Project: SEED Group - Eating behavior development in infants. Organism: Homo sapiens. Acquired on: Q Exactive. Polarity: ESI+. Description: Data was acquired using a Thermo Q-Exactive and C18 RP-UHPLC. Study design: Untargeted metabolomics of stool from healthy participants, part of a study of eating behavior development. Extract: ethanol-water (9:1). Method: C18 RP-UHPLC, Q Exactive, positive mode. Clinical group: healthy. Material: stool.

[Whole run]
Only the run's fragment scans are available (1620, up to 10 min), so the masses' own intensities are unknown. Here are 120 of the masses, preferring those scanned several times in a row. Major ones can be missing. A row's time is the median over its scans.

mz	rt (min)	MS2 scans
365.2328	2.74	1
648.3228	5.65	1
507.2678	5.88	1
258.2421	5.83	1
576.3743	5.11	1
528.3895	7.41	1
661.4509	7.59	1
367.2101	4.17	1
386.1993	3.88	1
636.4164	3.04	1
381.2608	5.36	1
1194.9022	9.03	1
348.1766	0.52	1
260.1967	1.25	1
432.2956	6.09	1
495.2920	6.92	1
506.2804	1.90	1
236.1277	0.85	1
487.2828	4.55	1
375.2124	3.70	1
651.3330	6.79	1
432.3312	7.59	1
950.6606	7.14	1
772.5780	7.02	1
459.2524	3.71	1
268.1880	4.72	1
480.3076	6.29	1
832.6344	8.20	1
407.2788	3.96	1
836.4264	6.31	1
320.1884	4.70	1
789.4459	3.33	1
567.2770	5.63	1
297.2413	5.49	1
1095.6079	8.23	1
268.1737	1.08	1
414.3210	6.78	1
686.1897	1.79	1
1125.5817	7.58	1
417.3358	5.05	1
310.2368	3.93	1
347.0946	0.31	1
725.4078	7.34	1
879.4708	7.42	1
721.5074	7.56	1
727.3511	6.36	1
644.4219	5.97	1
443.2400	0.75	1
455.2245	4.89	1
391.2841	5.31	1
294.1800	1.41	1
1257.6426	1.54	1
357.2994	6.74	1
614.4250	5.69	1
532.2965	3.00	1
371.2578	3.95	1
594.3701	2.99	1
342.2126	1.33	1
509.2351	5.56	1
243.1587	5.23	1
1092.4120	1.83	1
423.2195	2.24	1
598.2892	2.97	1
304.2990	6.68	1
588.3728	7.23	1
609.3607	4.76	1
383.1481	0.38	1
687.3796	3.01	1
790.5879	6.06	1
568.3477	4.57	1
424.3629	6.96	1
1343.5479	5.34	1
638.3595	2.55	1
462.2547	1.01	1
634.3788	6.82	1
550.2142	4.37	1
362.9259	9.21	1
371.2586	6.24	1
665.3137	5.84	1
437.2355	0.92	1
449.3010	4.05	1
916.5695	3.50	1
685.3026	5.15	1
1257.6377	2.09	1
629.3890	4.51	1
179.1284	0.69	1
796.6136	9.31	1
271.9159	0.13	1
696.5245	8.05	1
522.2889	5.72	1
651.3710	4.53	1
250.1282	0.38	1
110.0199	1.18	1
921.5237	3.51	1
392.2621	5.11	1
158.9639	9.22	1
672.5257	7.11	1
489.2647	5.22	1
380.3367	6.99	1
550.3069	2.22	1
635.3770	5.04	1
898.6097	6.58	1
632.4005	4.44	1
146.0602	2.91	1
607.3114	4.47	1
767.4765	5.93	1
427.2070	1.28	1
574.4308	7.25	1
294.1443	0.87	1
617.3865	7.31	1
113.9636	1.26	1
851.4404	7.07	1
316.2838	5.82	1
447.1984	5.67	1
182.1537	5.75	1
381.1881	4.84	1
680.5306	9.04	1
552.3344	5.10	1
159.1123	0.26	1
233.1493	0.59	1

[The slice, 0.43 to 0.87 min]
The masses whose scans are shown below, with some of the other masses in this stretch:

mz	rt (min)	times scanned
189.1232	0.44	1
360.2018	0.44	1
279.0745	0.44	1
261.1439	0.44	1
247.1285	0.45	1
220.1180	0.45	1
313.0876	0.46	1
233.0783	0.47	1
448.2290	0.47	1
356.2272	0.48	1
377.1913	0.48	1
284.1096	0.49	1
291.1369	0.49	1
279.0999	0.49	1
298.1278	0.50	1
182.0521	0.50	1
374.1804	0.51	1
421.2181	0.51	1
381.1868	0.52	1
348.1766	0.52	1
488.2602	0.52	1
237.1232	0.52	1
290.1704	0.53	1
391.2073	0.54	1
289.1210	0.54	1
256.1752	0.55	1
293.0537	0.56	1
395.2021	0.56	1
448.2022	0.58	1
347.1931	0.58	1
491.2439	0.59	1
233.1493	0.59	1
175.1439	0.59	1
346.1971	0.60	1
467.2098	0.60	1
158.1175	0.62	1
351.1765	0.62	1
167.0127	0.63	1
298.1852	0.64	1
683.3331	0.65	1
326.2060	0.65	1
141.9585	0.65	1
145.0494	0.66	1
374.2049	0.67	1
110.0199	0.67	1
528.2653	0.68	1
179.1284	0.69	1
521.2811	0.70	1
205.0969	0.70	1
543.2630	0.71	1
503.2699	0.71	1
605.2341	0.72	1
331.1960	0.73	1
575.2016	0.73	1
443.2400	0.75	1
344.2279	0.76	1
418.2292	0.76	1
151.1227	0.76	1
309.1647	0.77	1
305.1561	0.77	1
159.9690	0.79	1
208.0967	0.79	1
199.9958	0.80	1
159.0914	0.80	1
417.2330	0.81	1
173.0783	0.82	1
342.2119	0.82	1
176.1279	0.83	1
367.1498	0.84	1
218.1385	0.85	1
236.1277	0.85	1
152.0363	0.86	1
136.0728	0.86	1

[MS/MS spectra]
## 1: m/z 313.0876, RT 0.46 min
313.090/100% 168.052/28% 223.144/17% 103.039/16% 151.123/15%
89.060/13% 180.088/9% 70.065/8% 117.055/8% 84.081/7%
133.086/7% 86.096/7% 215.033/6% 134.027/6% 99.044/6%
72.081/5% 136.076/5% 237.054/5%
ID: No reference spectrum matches. No formula scored well. Fragments with one fitting formula: 117.055 C5H9O3+, 103.039 C4H7O3+, 89.060 C4H9O2+, 86.096 C5H12N+, 84.081 C5H10N+, 72.081 C4H10N+, 70.065 C4H8N+.

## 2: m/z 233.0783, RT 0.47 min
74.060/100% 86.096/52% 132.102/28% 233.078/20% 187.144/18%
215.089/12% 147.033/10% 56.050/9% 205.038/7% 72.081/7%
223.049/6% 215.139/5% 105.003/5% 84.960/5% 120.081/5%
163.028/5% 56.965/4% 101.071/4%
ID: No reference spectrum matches. No formula scored well. Fragments with one fitting formula: 86.096 C5H12N+, 74.060 C3H8NO+, 72.081 C4H10N+, 56.050 C3H6N+.

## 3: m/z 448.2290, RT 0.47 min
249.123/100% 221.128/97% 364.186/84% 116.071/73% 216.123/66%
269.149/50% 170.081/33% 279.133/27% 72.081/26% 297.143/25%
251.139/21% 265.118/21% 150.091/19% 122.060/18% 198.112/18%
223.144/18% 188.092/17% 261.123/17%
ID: C19H34N3O9+; most likely C19H33N3O9 as [M+H]+. No structure assigned. Confidence 0.88.
Peak assignments:
- 364.186 C18H26N3O5+
- 297.143 C14H21N2O5+
- 269.149 C13H21N2O4+
- 251.139 C13H19N2O3+
- 223.144 C12H19N2O2+
- 221.128 C12H17N2O2+
- 216.123 C10H18NO4+
- 198.112 C10H16NO3+
- 188.092 C8H14NO4+
- 170.081 C8H12NO3+
- 150.091 C9H12NO+
- 122.060 C7H8NO+
- 116.071 C5H10NO2+
- 72.081 C4H10N+
Ranked candidates for C19H33N3O9 [M+H]+:
- CC(NC(=O)C(NCC(=O)C(O)C(O)C(O)CO)C(C)C)C(=O)N1CCCC1C(=O)O (in silico) 18%
- none of these 82%

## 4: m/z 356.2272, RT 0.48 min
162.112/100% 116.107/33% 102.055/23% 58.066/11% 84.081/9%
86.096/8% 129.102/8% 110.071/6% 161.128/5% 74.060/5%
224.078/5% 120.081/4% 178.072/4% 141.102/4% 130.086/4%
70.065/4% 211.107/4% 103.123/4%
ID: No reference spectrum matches. Tentative formulas, best first: C15H34NO8+, score 0.24. Fragments with one fitting formula: 102.055 C4H8NO2+, 86.096 C5H12N+, 84.081 C5H10N+, 74.060 C3H8NO+, 58.066 C3H8N+.

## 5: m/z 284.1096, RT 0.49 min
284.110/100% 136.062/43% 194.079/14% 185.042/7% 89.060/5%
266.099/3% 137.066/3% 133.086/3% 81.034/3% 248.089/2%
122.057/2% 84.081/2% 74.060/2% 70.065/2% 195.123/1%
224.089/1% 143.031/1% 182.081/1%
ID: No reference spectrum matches. No formula scored well. Fragments with one fitting formula: 89.060 C4H9O2+, 84.081 C5H10N+.

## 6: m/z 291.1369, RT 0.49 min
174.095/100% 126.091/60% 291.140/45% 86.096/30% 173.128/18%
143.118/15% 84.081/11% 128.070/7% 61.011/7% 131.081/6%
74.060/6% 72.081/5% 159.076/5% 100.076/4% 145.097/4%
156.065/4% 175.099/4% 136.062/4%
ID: C12H23N2O4S+; most likely C12H22N2O4S as [M+H]+. No structure assigned. Confidence 0.80.
Peak assignments:
- 291.140 C12H23N2O4S+ (precursor)
- 174.095 C8H16NOS+
- 173.128 C8H17N2O2+
- 159.076 C6H11N2O3+
- 143.118 C7H15N2O+
- 131.081 C5H11N2O2+
- 128.070 C6H10NO2+
- 126.091 C7H12NO+
- 100.076 C5H10NO+
- 86.096 C5H12N+
- 84.081 C5H10N+
- 74.060 C3H8NO+
- 72.081 C4H10N+
- 61.011 C2H5S+
Ranked candidates for C12H22N2O4S [M+H]+:
- CSCCC(NC(=O)C(C)C)C(=O)NC(C)C(=O)O (in silico) 9%
- CSCCC(NC=O)C(=O)NC(CC(C)C)C(=O)O 5%
- none of these 86%

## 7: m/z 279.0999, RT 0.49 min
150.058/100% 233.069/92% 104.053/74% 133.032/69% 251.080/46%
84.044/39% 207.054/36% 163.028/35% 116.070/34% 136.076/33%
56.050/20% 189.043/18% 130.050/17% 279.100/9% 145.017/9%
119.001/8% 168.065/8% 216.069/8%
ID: Likely gamma-Glutamylmethionine, CSCCC(NC(=O)CCC(N)C(=O)O)C(=O)O or a close isomer (C10H18N2O5S, [M+H]+). Confidence 0.84.
Peak assignments:
- 279.100 C10H19N2O5S+ (precursor)
- 216.069 C9H14NO3S+ (CH5NO2 lost)
- 168.065 C8H10NO3+
- 150.058 C5H12NO2S+
- 136.076 C8H10NO+
- 133.032 C5H9O2S+
- 130.050 C5H8NO3+
- 116.070 C5H10NO2+
- 104.053 C4H10NS+
- 84.044 C4H6NO+
- 56.050 C3H6N+
Ranked candidates for C10H18N2O5S [M+H]+:
- gamma-Glutamylmethionine, CSCCC(NC(=O)CCC(N)C(=O)O)C(=O)O 37%
- none of these 63%

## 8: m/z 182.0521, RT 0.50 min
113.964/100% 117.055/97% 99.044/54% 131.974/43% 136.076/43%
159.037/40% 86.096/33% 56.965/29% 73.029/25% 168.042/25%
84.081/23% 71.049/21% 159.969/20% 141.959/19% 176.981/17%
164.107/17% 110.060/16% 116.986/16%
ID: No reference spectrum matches. No formula scored well. Fragments with one fitting formula: 117.055 C5H9O3+, 73.029 C3H5O2+.

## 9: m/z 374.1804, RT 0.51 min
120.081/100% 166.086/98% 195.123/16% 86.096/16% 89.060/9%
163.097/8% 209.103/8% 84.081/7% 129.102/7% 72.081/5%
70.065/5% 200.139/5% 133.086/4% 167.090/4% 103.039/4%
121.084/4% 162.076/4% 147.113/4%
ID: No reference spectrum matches. No formula scored well. Fragments with one fitting formula: 120.081 C8H10N+, 89.060 C4H9O2+, 86.096 C5H12N+, 84.081 C5H10N+.

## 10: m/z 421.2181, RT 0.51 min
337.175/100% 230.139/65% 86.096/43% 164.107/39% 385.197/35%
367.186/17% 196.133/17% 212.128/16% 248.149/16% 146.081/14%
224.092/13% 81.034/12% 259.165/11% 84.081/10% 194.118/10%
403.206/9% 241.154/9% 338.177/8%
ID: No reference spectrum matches. Tentative formulas, best first: C18H33N2O9+, score 0.61. If right, neutral C18H32N2O9, [M+H]+. Under C18H33N2O9+: peaks explained: 403.206 C18H31N2O8+, 385.197 C18H29N2O7+, 367.186 C18H27N2O6+, 337.175 C17H25N2O5+, 259.165 C12H23N2O4+, 248.149 C11H22NO5+, 241.154 C12H21N2O3+, 230.139 C11H20NO4+, 224.092 C11H14NO4+, 212.128 C11H18NO3+, 196.133 C11H18NO2+, 194.118 C11H16NO2+, 164.107 C10H14NO+, 146.081 C6H12NO3+, 86.096 C5H12N+, 84.081 C5H10N+, 81.034 C5H5O+. Precursor loses 2 H2O to 385.197, 3 H2O to 367.186, C6H10O5 to 259.165.

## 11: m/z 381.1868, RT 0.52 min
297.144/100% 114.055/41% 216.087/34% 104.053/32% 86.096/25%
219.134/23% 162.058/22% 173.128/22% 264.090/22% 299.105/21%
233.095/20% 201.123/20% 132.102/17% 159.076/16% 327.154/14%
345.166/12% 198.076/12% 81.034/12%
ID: C15H29N2O9+; most likely C15H28N2O9 as [M+H]+. No structure assigned. This scan alone may not settle the call. Confidence 0.70.
Peak assignments:
- 345.166 C15H25N2O7+ (2 H2O lost)
- 327.154 C15H23N2O6+ (3 H2O lost)
- 297.144 C14H21N2O5+
- 219.134 C9H19N2O4+
- 216.087 C9H14NO5+
- 201.123 C9H17N2O3+
- 198.076 C9H12NO4+
- 173.128 C8H17N2O2+
- 159.076 C6H11N2O3+
- 132.102 C6H14NO2+
- 114.055 C5H8NO2+
- 86.096 C5H12N+
- 81.034 C5H5O+

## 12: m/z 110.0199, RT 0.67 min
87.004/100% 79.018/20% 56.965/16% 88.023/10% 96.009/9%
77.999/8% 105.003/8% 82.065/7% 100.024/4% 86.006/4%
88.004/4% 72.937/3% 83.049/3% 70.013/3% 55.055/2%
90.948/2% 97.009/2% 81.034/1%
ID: Likely inorganic or metal-containing ion. This scan alone may not settle the call. Confidence 0.89.

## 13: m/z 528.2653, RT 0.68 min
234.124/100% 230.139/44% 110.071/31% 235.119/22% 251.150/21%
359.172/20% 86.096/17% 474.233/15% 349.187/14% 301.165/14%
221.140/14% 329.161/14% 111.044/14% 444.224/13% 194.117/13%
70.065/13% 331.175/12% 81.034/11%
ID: C23H38N5O9+; most likely C23H37N5O9 as [M+H]+. No structure assigned. Confidence 0.80.
Peak assignments:
- 474.233 C23H32N5O6+ (3 H2O lost)
- 359.172 C17H27O8+
- 329.161 C16H25O7+
- 234.124 C12H16N3O2+
- 221.140 C11H17N4O+
- 194.117 C11H16NO2+
- 111.044 C6H7O2+
- 110.071 C5H8N3+
- 86.096 C5H12N+
- 81.034 C5H5O+
- 70.065 C4H8N+
Ranked candidates for C23H37N5O9 [M+H]+:
- CC(C)CC(NCC(=O)C(O)C(O)C(O)CO)C(=O)NC(Cc1cnc[nH]1)C(=O)N1CCCC1C(=O)O (in silico) 17%
- CCC(C)C(NCC(=O)C(O)C(O)C(O)CO)C(=O)NC(Cc1cnc[nH]1)C(=O)N1CCCC1C(=O)O (in silico) 3%
- none of these 80%

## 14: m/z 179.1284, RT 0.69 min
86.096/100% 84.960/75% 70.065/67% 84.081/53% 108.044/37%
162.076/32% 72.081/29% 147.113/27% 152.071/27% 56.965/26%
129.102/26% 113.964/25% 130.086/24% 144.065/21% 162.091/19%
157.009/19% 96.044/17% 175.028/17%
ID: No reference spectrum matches. No formula scored well. Fragments with one fitting formula: 86.096 C5H12N+, 84.081 C5H10N+, 72.081 C4H10N+, 70.065 C4H8N+.

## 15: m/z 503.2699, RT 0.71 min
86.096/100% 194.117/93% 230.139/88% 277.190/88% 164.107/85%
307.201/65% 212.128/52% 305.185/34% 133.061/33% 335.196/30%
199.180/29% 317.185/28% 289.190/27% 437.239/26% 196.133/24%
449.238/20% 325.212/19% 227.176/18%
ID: Tentative composition C22H39N4O9+. Another ion of the same compound would help confirm this. Confidence 0.88.
Peak assignments:
- 449.238 C22H33N4O6+ (3 H2O lost)
- 437.239 C21H33N4O6+
- 335.196 C18H27N2O4+
- 325.212 C17H29N2O4+
- 307.201 C17H27N2O3+
- 305.185 C17H25N2O3+
- 289.190 C17H25N2O2+
- 277.190 C16H25N2O2+
- 230.139 C11H20NO4+
- 227.176 C12H23N2O2+
- 212.128 C11H18NO3+
- 199.180 C11H23N2O+
- 196.133 C11H18NO2+
- 194.117 C11H16NO2+
- 164.107 C10H14NO+
- 133.061 C4H9N2O3+
- 86.096 C5H12N+

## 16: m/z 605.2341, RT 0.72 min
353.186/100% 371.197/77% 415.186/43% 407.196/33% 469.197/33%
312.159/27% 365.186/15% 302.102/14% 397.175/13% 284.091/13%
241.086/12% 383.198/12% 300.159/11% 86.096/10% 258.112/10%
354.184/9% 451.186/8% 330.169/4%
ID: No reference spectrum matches. Tentative formulas, best first: C29H37N2O12+, score 0.22. Fragments with one fitting formula: 86.096 C5H12N+.

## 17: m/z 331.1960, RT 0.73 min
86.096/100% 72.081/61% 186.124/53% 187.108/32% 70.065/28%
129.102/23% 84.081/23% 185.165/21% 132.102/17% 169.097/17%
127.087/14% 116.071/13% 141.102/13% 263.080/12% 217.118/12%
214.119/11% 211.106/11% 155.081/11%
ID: C14H27N4O5+; most likely C14H26N4O5 as [M+H]+. No structure assigned. Confidence 0.88.
Peak assignments:
- 217.118 C9H17N2O4+
- 214.119 C9H16N3O3+
- 187.108 C8H15N2O3+
- 186.124 C8H16N3O2+
- 185.165 C10H21N2O+
- 169.097 C8H13N2O2+
- 155.081 C7H11N2O2+
- 141.102 C7H13N2O+
- 132.102 C6H14NO2+
- 129.102 C6H13N2O+
- 127.087 C6H11N2O+
- 116.071 C5H10NO2+
- 86.096 C5H12N+
- 84.081 C5H10N+
- 72.081 C4H10N+
- 70.065 C4H8N+
Ranked candidates for C14H26N4O5 [M+H]+:
- Gln-Ala-Ile, CCC(C)C(NC(=O)C(C)NC(=O)C(N)CCC(N)=O)C(=O)O 6%
- Gln-Ala-Leu, CC(C)CC(NC(=O)C(C)NC(=O)C(N)CCC(N)=O)C(=O)O 5%
- none of these 89%

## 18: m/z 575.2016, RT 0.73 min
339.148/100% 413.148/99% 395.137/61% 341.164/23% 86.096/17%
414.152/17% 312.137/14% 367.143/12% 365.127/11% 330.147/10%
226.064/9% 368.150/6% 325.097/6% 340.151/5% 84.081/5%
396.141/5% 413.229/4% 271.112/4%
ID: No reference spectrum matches. No formula scored well. Precursor loses C6H10O5 to 413.148, C6H12O6 to 395.137. Fragments with one fitting formula: 86.096 C5H12N+, 84.081 C5H10N+.

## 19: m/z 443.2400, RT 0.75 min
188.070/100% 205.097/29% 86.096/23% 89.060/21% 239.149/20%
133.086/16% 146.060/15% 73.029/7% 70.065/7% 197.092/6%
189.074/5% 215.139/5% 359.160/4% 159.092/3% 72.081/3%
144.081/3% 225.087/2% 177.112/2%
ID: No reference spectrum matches. No formula scored well. Fragments with one fitting formula: 89.060 C4H9O2+, 86.096 C5H12N+, 73.029 C3H5O2+, 70.065 C4H8N+.

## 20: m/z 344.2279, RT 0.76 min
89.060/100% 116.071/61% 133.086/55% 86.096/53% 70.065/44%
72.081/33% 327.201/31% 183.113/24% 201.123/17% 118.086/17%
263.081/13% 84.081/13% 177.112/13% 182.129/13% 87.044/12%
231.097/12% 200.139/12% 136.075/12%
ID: Tentative composition C14H34NO8+. Confidence 0.82.
Peak assignments:
- 327.201 C14H31O8+ (NH3 lost)
- 177.112 C8H17O4+
- 89.060 C4H9O2+
- 87.044 C4H7O2+

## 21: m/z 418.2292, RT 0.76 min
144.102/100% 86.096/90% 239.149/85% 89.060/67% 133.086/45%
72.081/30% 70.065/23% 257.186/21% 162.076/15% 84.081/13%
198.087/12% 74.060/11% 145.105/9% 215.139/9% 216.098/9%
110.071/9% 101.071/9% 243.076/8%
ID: Tentative composition C16H36NO11+. This scan alone may not settle the call. Confidence 0.88.
Peak assignments:
- 239.149 C10H23O6+
- 162.076 C6H12NO4+
- 89.060 C4H9O2+

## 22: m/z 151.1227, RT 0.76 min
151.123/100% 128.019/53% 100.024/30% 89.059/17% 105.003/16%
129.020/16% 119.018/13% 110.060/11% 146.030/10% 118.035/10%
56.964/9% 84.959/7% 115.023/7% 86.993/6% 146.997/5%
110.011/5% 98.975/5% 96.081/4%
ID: Tentative composition C9H15N2+. This scan alone may not settle the call. Some main peaks are unassigned, so the spectrum may be mixed.

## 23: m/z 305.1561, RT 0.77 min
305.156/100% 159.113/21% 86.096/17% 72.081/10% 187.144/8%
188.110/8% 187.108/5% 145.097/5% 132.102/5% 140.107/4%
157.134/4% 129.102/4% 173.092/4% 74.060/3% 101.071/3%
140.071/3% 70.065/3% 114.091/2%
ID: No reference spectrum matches. Tentative formulas, best first: C10H21N6O5+, score 0.13. Fragments with one fitting formula: 101.071 C4H9N2O+, 86.096 C5H12N+, 74.060 C3H8NO+, 72.081 C4H10N+, 70.065 C4H8N+.

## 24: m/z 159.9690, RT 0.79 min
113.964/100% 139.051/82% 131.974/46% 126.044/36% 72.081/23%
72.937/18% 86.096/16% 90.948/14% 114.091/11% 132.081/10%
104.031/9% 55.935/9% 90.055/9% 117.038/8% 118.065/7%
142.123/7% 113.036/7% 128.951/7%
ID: Probably not a sample metabolite as such: iron adduct ion, FeC3H6NO3+. Confidence 0.97.

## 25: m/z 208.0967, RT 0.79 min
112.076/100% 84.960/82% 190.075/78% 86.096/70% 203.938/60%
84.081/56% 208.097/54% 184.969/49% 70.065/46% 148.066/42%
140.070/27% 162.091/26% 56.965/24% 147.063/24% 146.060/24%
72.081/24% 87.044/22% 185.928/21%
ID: Tentative composition C11H14NO3+. This scan alone may not settle the call.

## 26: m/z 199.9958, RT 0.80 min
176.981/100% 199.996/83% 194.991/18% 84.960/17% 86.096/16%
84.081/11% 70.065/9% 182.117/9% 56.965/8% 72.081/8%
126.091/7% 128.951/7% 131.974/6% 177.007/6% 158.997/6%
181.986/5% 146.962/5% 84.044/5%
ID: Probably not a sample metabolite as such: iron adduct ion, FeC2H9N4O2Na+. Confidence 0.93.

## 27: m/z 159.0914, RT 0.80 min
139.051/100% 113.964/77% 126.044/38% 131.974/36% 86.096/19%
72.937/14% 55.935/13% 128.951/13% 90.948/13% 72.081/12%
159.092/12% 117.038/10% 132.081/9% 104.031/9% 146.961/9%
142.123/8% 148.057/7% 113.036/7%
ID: Tentative composition C10H11N2+. This scan alone may not settle the call. Some main peaks are unassigned, so the spectrum may be mixed.

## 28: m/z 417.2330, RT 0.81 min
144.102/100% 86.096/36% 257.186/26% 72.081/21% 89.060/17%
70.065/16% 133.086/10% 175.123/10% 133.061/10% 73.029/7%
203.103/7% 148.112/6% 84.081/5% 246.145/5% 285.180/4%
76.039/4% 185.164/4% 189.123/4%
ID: C18H33N4O7+; most likely C18H32N4O7 as [M+H]+. No structure assigned. This scan alone may not settle the call. Confidence 0.79.
Peak assignments:
- 285.180 C14H25N2O4+
- 257.186 C13H25N2O3+
- 246.145 C10H20N3O4+
- 203.103 C8H15N2O4+
- 189.123 C8H17N2O3+
- 185.164 C10H21N2O+
- 175.123 C11H15N2+
- 148.112 C10H14N+
- 144.102 C7H14NO2+
- 133.061 C4H9N2O3+
- 89.060 C4H9O2+
- 86.096 C5H12N+
- 84.081 C5H10N+
- 76.039 C2H6NO2+
- 73.029 C3H5O2+
- 72.081 C4H10N+
- 70.065 C4H8N+
Ranked candidates for C18H32N4O7 [M+H]+:
- CC(C)C(N)C(=O)NC(C(=O)N1CCCC1C(=O)NC(C(=O)O)C(C)O)C(C)O (in silico) 11%
- none of these 89%

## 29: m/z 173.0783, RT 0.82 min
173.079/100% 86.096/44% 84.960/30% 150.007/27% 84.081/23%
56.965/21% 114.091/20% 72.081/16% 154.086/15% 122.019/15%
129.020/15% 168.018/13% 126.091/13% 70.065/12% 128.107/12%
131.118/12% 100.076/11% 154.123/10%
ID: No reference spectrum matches. No formula scored well. Fragments with one fitting formula: 70.065 C4H8N+.

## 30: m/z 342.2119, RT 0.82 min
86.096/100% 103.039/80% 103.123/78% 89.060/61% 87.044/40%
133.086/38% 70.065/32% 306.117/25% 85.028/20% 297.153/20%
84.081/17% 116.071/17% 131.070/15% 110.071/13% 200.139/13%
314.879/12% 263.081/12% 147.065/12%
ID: Tentative composition C14H32NO8+. Confidence 0.74.
Peak assignments:
- 297.153 C12H25O8+ (C2H7N lost)
- 147.065 C6H11O4+
- 131.070 C6H11O3+
- 103.039 C4H7O3+
- 89.060 C4H9O2+
- 87.044 C4H7O2+
- 85.028 C4H5O2+

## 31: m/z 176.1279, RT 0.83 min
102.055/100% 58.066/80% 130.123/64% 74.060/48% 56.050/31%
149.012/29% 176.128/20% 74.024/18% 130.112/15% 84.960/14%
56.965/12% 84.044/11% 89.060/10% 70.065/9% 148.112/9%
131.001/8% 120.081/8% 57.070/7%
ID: [M+H]+ of C8H17NO3; best candidate, uncertain: 2-amino-4-butoxybutanoic acid, CCCCOCCC(N)C(=O)O. Confidence 0.52.
Peak assignments:
- 176.128 C8H18NO3+ (precursor)
- 130.123 C7H16NO+ (CH2O2 lost)
- 102.055 C4H8NO2+ (C4H10O lost)
- 89.060 C4H9O2+ (C4H9NO lost)
- 84.044 C4H6NO+
- 74.060 C3H8NO+
- 74.024 C2H4NO2+
- 70.065 C4H8N+
- 58.066 C3H8N+
- 57.070 C4H9+
- 56.050 C3H6N+
Ranked candidates for C8H17NO3 [M+H]+:
- 2-amino-4-butoxybutanoic acid, CCCCOCCC(N)C(=O)O 52%
- none of these 48%

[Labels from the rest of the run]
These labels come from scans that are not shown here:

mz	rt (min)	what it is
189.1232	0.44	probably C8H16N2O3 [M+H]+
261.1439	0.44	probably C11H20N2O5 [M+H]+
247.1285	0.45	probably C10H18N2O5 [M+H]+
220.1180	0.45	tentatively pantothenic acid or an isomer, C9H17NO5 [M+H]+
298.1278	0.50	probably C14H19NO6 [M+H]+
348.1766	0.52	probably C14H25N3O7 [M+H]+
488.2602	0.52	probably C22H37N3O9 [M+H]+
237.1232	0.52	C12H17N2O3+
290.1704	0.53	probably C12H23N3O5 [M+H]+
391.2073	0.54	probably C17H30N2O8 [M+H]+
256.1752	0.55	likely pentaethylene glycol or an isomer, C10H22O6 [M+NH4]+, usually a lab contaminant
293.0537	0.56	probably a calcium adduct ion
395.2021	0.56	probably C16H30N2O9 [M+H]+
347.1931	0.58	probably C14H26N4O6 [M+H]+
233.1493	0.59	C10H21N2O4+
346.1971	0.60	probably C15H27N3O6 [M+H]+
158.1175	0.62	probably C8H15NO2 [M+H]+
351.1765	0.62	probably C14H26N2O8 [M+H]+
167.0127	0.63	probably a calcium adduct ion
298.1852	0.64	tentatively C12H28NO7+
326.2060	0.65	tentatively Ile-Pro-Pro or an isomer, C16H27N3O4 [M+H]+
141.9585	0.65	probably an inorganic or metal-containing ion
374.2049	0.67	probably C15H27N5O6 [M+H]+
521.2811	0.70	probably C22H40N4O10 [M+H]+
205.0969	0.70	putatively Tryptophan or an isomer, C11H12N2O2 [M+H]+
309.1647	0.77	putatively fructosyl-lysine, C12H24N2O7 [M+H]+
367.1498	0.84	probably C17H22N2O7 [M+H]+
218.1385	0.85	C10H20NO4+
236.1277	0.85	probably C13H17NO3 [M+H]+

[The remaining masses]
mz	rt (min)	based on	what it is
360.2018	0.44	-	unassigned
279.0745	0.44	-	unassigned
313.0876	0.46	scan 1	unassigned
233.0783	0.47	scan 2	unassigned
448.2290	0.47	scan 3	probably C19H33N3O9 [M+H]+
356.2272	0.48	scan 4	unassigned
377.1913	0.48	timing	probably [M+H-H2O]+ of the molecule that gives 395.2021 (C16H30N2O9)
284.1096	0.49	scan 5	unassigned
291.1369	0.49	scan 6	probably C12H22N2O4S [M+H]+
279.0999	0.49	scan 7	likely gamma-Glutamylmethionine or an isomer, C10H18N2O5S [M+H]+
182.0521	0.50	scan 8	unassigned
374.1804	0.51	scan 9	unassigned
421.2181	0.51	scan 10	unassigned
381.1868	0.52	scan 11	probably C15H28N2O9 [M+H]+
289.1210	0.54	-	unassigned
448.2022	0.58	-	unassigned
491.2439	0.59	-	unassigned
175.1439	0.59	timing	probably [M+NH4]+ of the molecule that gives 158.1175 (C8H15NO2)
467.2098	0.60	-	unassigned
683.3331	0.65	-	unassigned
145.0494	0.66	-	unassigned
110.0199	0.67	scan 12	probably an inorganic or metal-containing ion
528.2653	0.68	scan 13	probably C23H37N5O9 [M+H]+
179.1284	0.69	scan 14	unassigned
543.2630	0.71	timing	probably [M+Na]+ of the molecule that gives 521.2811 (C22H40N4O10)
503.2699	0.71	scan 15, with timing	probably [M+H-H2O]+ of the molecule that gives 521.2811 (C22H40N4O10)
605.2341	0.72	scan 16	unassigned
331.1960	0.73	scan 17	probably C14H26N4O5 [M+H]+
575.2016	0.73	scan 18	unassigned
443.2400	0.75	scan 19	unassigned
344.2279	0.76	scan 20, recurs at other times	tentatively C14H34NO8+ (perhaps background, or a peak's tail)
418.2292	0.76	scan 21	tentatively C16H36NO11+
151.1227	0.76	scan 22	tentatively C9H15N2+ (the spectrum may be mixed)
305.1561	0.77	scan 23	unassigned
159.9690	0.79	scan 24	probably an iron adduct ion
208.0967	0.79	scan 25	tentatively C11H14NO3+
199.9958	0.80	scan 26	probably an iron adduct ion
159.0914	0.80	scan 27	tentatively C10H11N2+ (the spectrum may be mixed)
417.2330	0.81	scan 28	probably C18H32N4O7 [M+H]+
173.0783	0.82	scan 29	unassigned
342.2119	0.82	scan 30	tentatively C14H32NO8+
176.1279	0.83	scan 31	tentatively 2-amino-4-butoxybutanoic acid, C8H17NO3 [M+H]+
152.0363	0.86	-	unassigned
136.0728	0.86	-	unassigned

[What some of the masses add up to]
- At 0.56 min, 2 masses probably come from one molecule, C16H30N2O9: 395.2021 [M+H]+ and 377.1913 [M+H-H2O]+.
- At 0.62 min, 2 masses probably come from one molecule, C8H15NO2: 158.1175 [M+H]+ and 175.1439 [M+NH4]+.
- At 0.70 min, 3 masses probably come from one molecule, C22H40N4O10: 521.2811 [M+H]+, 543.2630 [M+Na]+ and 503.2699 [M+H-H2O]+.